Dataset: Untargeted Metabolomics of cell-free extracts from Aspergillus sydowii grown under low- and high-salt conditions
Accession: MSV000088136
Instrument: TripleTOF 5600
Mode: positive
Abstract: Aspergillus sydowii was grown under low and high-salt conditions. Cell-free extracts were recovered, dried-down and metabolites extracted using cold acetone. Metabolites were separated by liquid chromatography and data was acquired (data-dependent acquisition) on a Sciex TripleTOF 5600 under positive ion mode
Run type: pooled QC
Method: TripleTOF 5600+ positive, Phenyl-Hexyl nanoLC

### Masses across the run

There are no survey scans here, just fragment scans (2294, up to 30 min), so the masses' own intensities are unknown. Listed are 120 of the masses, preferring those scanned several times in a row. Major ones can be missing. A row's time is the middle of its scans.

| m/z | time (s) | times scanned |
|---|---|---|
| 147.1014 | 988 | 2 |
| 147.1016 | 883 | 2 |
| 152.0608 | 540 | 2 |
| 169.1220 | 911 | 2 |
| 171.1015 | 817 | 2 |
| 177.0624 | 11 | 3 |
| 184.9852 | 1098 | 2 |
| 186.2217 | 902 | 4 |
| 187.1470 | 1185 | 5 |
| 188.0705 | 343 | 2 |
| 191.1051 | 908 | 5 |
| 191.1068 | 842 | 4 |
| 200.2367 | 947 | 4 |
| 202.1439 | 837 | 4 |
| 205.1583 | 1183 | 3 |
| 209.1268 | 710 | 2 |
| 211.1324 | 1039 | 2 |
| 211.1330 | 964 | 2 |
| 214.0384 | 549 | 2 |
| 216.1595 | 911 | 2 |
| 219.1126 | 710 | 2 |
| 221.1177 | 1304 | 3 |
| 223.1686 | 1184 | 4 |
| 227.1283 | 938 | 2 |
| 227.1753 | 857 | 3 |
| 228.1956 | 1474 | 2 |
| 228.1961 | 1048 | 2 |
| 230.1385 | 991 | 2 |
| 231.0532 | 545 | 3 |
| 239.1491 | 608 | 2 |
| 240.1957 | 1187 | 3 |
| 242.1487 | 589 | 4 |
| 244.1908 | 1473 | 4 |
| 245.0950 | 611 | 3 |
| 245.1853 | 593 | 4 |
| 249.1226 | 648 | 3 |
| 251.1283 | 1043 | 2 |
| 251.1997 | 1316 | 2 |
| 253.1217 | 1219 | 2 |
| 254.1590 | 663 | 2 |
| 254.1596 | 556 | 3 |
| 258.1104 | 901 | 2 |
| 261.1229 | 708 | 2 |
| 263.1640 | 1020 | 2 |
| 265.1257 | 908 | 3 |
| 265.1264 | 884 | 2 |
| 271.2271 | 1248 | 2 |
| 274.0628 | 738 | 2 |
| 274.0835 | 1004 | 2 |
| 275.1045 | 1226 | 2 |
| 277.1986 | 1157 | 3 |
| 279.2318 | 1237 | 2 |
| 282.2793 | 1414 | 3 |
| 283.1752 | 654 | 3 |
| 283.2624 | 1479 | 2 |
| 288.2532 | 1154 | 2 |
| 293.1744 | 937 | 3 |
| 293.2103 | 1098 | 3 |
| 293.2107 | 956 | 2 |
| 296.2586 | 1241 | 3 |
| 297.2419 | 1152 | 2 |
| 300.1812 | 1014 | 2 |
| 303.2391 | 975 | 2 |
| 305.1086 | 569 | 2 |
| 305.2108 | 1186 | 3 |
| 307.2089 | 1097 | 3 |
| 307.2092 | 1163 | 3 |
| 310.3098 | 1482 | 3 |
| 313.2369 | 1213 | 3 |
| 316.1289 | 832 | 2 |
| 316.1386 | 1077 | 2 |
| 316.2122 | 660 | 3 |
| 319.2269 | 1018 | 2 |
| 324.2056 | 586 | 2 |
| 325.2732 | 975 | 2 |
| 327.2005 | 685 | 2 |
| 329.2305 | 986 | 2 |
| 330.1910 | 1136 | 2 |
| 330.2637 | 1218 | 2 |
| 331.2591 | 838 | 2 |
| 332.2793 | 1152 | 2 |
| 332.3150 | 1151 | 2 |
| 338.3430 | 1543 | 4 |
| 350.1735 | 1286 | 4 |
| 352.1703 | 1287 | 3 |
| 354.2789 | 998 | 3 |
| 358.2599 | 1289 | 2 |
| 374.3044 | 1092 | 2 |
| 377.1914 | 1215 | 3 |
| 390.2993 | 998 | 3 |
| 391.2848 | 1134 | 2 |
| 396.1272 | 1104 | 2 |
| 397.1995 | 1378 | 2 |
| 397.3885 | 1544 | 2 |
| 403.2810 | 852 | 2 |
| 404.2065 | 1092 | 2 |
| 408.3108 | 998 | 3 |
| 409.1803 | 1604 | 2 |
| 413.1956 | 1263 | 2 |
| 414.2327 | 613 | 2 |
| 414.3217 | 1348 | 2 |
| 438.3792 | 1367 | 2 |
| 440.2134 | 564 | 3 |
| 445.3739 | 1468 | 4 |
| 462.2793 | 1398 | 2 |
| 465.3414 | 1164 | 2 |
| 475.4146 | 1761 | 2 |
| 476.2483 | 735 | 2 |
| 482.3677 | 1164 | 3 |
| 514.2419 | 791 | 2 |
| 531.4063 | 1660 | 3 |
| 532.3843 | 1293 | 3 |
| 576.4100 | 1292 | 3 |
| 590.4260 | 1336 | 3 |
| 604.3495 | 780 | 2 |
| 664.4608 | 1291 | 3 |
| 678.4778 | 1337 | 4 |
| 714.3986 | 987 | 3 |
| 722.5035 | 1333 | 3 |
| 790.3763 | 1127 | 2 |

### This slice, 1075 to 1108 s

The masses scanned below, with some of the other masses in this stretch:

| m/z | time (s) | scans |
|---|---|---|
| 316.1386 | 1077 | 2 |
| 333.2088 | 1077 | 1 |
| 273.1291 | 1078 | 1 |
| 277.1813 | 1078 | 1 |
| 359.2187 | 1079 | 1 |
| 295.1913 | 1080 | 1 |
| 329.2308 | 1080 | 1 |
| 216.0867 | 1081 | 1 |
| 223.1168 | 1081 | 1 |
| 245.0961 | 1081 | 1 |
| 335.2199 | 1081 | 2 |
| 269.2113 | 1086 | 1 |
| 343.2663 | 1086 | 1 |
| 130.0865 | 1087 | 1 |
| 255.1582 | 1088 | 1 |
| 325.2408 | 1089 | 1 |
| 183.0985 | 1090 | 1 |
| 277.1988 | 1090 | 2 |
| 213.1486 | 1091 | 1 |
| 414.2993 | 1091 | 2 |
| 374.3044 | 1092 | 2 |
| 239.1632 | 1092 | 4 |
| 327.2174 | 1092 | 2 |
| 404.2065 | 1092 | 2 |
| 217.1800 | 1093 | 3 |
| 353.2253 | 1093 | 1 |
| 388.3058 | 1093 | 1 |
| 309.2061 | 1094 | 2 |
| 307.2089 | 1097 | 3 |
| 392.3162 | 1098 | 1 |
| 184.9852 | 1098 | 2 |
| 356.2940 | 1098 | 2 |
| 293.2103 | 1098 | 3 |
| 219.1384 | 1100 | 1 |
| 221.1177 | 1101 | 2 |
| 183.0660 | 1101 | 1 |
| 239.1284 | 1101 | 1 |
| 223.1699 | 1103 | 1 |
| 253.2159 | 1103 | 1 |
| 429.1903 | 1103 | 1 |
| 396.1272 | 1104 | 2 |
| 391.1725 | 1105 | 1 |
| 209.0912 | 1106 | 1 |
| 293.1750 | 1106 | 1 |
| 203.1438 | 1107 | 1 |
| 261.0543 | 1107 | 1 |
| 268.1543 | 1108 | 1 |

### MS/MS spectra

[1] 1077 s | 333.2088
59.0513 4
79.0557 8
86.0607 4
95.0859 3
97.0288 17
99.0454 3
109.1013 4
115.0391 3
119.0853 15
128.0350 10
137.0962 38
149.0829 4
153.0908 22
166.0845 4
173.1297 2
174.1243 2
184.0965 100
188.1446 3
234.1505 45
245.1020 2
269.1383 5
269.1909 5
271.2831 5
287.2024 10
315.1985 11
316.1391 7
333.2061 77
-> Losses from the precursor: H2O to 315.1985. By mass alone: 128.0350 C5H6NO3+, 119.0853 C9H11+.

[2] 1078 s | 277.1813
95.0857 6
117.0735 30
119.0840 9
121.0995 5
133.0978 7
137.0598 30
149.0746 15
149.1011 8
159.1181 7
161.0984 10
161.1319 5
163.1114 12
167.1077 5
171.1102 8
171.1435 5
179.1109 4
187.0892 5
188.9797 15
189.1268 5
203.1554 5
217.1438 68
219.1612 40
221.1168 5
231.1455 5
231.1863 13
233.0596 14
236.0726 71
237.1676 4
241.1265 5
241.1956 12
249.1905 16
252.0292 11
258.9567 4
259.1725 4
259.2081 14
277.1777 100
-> By mass alone: 159.1181 C12H15+, 95.0857 C7H11+.

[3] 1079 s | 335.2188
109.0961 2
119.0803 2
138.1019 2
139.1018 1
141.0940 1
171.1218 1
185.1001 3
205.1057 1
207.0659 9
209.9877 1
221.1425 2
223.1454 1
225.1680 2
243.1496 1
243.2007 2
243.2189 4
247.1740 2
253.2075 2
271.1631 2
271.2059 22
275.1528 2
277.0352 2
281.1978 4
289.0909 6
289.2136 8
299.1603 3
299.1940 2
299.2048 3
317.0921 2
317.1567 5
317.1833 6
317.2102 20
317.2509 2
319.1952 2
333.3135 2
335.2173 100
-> Losses from the precursor: H2O to 317.2102, CH2O2 to 289.2136. Fragment formulas: 317.2102 C18H30NaO3+, 289.2136 C17H30NaO2+. Best ion formula, uncertain: C18H32NaO4+.

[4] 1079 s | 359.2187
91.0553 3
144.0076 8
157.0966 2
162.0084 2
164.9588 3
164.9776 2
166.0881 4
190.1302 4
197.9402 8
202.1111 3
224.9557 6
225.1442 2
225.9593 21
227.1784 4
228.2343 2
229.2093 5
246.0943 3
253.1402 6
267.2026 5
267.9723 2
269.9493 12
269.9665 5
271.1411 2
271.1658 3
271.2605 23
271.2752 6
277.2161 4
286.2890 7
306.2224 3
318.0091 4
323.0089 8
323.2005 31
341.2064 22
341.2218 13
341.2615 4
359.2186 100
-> Losses from the precursor: C5H8O4 to 227.1784. Fragment formulas: 271.1658 C16H24NaO2+, 253.1402 C12H22NaO4+, 91.0553 C7H7+. Best ion formula, uncertain: C20H32NaO4+.

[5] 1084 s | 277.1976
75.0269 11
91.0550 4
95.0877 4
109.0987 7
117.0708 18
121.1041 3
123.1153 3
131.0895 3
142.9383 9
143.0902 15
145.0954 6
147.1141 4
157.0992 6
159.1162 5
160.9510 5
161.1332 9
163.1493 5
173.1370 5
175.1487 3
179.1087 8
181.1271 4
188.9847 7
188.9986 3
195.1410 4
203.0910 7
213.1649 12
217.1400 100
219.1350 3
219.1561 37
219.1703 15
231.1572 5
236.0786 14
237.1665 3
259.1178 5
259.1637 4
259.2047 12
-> By mass alone: 163.1493 C12H19+, 161.1332 C12H17+, 117.0708 C9H9+.

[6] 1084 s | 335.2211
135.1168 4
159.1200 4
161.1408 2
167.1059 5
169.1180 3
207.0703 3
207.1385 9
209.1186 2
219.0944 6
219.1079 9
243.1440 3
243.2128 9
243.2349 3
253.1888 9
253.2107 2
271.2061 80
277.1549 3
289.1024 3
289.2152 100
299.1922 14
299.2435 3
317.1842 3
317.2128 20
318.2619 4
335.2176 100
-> Losses from the precursor: H2O to 317.2128, CH2O2 to 289.2152, CH2O2 + H2O to 271.2061. Formula candidates: C20H31O4+, score 0.92. Top candidate: [M+H]+ of C20H30O4. Under C20H31O4+: assigned product ions: 317.2128 C20H29O3+, 289.2152 C19H29O2+, 271.2061 C19H27O+, 243.2128 C18H27+. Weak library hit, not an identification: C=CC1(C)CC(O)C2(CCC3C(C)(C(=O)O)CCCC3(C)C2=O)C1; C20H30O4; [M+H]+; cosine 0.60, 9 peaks.

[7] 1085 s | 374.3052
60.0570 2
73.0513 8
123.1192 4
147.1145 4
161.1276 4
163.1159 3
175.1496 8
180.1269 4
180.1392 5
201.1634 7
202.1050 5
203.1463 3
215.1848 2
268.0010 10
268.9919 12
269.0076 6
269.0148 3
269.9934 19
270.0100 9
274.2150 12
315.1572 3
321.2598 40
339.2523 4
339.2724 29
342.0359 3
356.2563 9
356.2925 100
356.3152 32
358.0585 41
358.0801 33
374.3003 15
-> Assigned product ions: 356.2925 C24H38NO+, 321.2598 C24H33+, 274.2150 C18H28NO+, 201.1634 C15H21+, 180.1392 C11H18NO+, 175.1496 C13H19+. C24H40NO2+; most likely C24H39NO2 as [M+H]+. No structure assigned.

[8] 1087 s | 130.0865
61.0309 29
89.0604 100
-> Best ion formula, uncertain: C6H12NO2+.

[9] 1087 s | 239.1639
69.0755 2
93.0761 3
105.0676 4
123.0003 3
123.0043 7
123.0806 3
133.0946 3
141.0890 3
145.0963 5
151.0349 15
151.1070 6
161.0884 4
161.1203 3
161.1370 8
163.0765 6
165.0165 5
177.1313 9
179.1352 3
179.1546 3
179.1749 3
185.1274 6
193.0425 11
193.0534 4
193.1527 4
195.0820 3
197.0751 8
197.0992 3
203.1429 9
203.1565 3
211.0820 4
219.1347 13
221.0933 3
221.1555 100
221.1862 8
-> Formula candidates: C14H23O3+, score 0.51. Top candidate: [M+H]+ of C14H22O3. Under C14H23O3+: assigned product ions: 221.1555 C14H21O2+, 203.1429 C14H19O+.

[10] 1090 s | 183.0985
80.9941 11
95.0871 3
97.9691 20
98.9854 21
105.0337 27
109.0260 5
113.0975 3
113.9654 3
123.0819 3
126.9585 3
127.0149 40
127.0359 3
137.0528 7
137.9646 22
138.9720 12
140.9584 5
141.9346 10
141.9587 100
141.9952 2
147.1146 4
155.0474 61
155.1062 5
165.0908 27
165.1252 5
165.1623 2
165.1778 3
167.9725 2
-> Best ion formula, uncertain: C6H11N6O+. This spectrum alone may not be enough to confirm it.

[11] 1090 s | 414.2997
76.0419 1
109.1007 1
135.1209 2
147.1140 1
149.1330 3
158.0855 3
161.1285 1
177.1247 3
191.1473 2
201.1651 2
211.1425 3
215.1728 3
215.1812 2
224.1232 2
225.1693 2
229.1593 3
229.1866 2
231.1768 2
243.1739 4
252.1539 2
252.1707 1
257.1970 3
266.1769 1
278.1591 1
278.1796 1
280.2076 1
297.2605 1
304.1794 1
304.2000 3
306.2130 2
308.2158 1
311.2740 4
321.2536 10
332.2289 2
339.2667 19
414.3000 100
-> Composition C26H40NO3+; not identified further. Class: Steroids and steroid derivatives.
Ranked candidates for C26H41NO4 [M+H-H2O]+: 0.20 CC(CCC(=O)NCC(=O)O)C1CCC2C3CC=C4CC(O)CCC4(C)C3CCC12C; 0.03 CC(CCC(=O)NCC(=O)O)C1CCC2C3CCC4CC(=O)CCC4(C)C3CCC12C (in silico); 0.77 something else

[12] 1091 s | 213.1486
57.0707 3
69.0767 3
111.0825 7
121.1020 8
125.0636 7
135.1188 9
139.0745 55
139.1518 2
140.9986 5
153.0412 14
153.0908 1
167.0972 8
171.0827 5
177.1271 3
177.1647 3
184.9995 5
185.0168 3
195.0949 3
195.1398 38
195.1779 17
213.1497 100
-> C12H21O3+; most likely C12H20O3 as [M+H]+. No structure assigned.

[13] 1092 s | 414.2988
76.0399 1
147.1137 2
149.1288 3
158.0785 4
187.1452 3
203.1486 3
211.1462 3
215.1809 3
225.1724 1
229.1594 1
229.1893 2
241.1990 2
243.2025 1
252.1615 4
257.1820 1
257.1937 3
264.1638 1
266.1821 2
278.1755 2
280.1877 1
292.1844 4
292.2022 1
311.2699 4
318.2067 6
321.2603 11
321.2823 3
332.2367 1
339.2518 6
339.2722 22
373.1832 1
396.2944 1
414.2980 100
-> Composition C26H40NO3+; not identified further.

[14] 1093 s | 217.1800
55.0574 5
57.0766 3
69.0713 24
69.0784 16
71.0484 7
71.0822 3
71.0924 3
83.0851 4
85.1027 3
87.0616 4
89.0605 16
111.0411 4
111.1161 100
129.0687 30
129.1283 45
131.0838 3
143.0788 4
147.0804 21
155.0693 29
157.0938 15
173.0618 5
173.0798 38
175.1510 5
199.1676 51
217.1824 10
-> Assigned product ions: 129.1283 C8H17O+, 111.1161 C8H15+, 71.0484 C4H7O+. C12H25O3+; most likely C12H24O3 as [M+H]+. No structure assigned.

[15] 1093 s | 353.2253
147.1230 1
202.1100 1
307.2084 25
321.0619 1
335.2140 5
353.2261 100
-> Losses from the precursor: H2O to 335.2140. Formula candidates: C19H33N2O2S+, score 0.34.

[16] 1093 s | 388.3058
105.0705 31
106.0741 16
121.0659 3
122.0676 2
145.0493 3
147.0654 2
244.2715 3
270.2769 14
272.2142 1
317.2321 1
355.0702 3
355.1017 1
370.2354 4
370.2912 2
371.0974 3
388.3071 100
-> By mass alone: 121.0659 C8H9O+, 105.0705 C8H9+.

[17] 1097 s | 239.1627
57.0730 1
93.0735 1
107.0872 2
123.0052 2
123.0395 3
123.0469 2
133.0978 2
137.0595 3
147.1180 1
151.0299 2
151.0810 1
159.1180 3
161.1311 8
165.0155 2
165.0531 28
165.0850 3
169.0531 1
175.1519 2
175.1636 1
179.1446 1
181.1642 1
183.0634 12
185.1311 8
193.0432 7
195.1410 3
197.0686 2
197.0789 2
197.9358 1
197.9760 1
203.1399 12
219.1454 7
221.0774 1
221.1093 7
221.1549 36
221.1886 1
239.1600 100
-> Losses from the precursor: 3 H2O to 185.1311.

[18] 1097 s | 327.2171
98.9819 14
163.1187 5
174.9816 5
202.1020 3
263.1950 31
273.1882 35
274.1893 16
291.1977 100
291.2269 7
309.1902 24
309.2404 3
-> Losses from the precursor: 2 H2O to 291.1977. Best ion formula, uncertain: C18H31O5+.

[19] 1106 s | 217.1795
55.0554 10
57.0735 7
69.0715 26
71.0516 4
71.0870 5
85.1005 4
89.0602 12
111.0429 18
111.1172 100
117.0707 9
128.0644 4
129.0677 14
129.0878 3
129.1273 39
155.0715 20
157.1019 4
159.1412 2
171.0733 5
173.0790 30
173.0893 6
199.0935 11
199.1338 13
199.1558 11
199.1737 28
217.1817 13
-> Fragment formulas: 129.1273 C8H17O+, 111.1172 C8H15+, 55.0554 C4H7+. C12H25O3+; most likely C12H24O3 as [M+H]+. No structure assigned.

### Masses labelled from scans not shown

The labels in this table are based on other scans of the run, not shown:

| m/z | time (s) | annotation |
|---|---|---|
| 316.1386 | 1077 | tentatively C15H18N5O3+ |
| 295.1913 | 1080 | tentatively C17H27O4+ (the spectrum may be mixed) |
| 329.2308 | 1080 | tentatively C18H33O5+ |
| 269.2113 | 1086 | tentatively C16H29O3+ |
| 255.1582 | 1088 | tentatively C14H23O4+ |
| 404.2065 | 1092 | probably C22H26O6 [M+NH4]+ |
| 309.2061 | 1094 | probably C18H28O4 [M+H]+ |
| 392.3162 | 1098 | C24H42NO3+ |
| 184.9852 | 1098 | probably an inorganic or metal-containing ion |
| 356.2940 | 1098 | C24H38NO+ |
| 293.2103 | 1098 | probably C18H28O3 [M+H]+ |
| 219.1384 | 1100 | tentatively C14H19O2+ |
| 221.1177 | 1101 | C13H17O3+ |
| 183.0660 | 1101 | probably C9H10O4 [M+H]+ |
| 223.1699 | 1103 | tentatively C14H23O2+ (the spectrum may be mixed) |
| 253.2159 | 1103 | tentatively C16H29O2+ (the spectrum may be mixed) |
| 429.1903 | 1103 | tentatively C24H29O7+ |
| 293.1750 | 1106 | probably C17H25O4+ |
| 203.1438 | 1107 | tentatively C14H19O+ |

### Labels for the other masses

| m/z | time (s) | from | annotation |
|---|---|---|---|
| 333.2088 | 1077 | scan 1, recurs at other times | no label (perhaps background, or a peak's tail) |
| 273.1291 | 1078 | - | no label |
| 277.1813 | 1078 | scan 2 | no label |
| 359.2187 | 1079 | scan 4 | tentatively C20H32NaO4+ |
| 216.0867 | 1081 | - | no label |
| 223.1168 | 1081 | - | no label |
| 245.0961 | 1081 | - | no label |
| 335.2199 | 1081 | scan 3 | tentatively C18H32NaO4+ |
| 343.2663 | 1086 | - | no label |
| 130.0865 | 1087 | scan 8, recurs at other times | tentatively C6H12NO2+ (perhaps background, or a peak's tail) |
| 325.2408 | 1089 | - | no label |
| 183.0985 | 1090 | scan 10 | tentatively C6H11N6O+ |
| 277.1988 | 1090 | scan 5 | no label |
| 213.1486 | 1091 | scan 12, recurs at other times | probably C12H20O3 [M+H]+ (perhaps background, or a peak's tail) |
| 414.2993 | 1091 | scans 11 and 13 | C26H40NO3+ |
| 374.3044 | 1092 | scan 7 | probably C24H39NO2 [M+H]+ |
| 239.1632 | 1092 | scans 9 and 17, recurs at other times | no label (perhaps background, or a peak's tail) |
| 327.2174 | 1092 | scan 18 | tentatively C18H31O5+ |
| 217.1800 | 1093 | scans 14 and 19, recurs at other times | probably C12H24O3 [M+H]+ (perhaps background, or a peak's tail) |
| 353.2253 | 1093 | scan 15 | no label |
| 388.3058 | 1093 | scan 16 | no label |
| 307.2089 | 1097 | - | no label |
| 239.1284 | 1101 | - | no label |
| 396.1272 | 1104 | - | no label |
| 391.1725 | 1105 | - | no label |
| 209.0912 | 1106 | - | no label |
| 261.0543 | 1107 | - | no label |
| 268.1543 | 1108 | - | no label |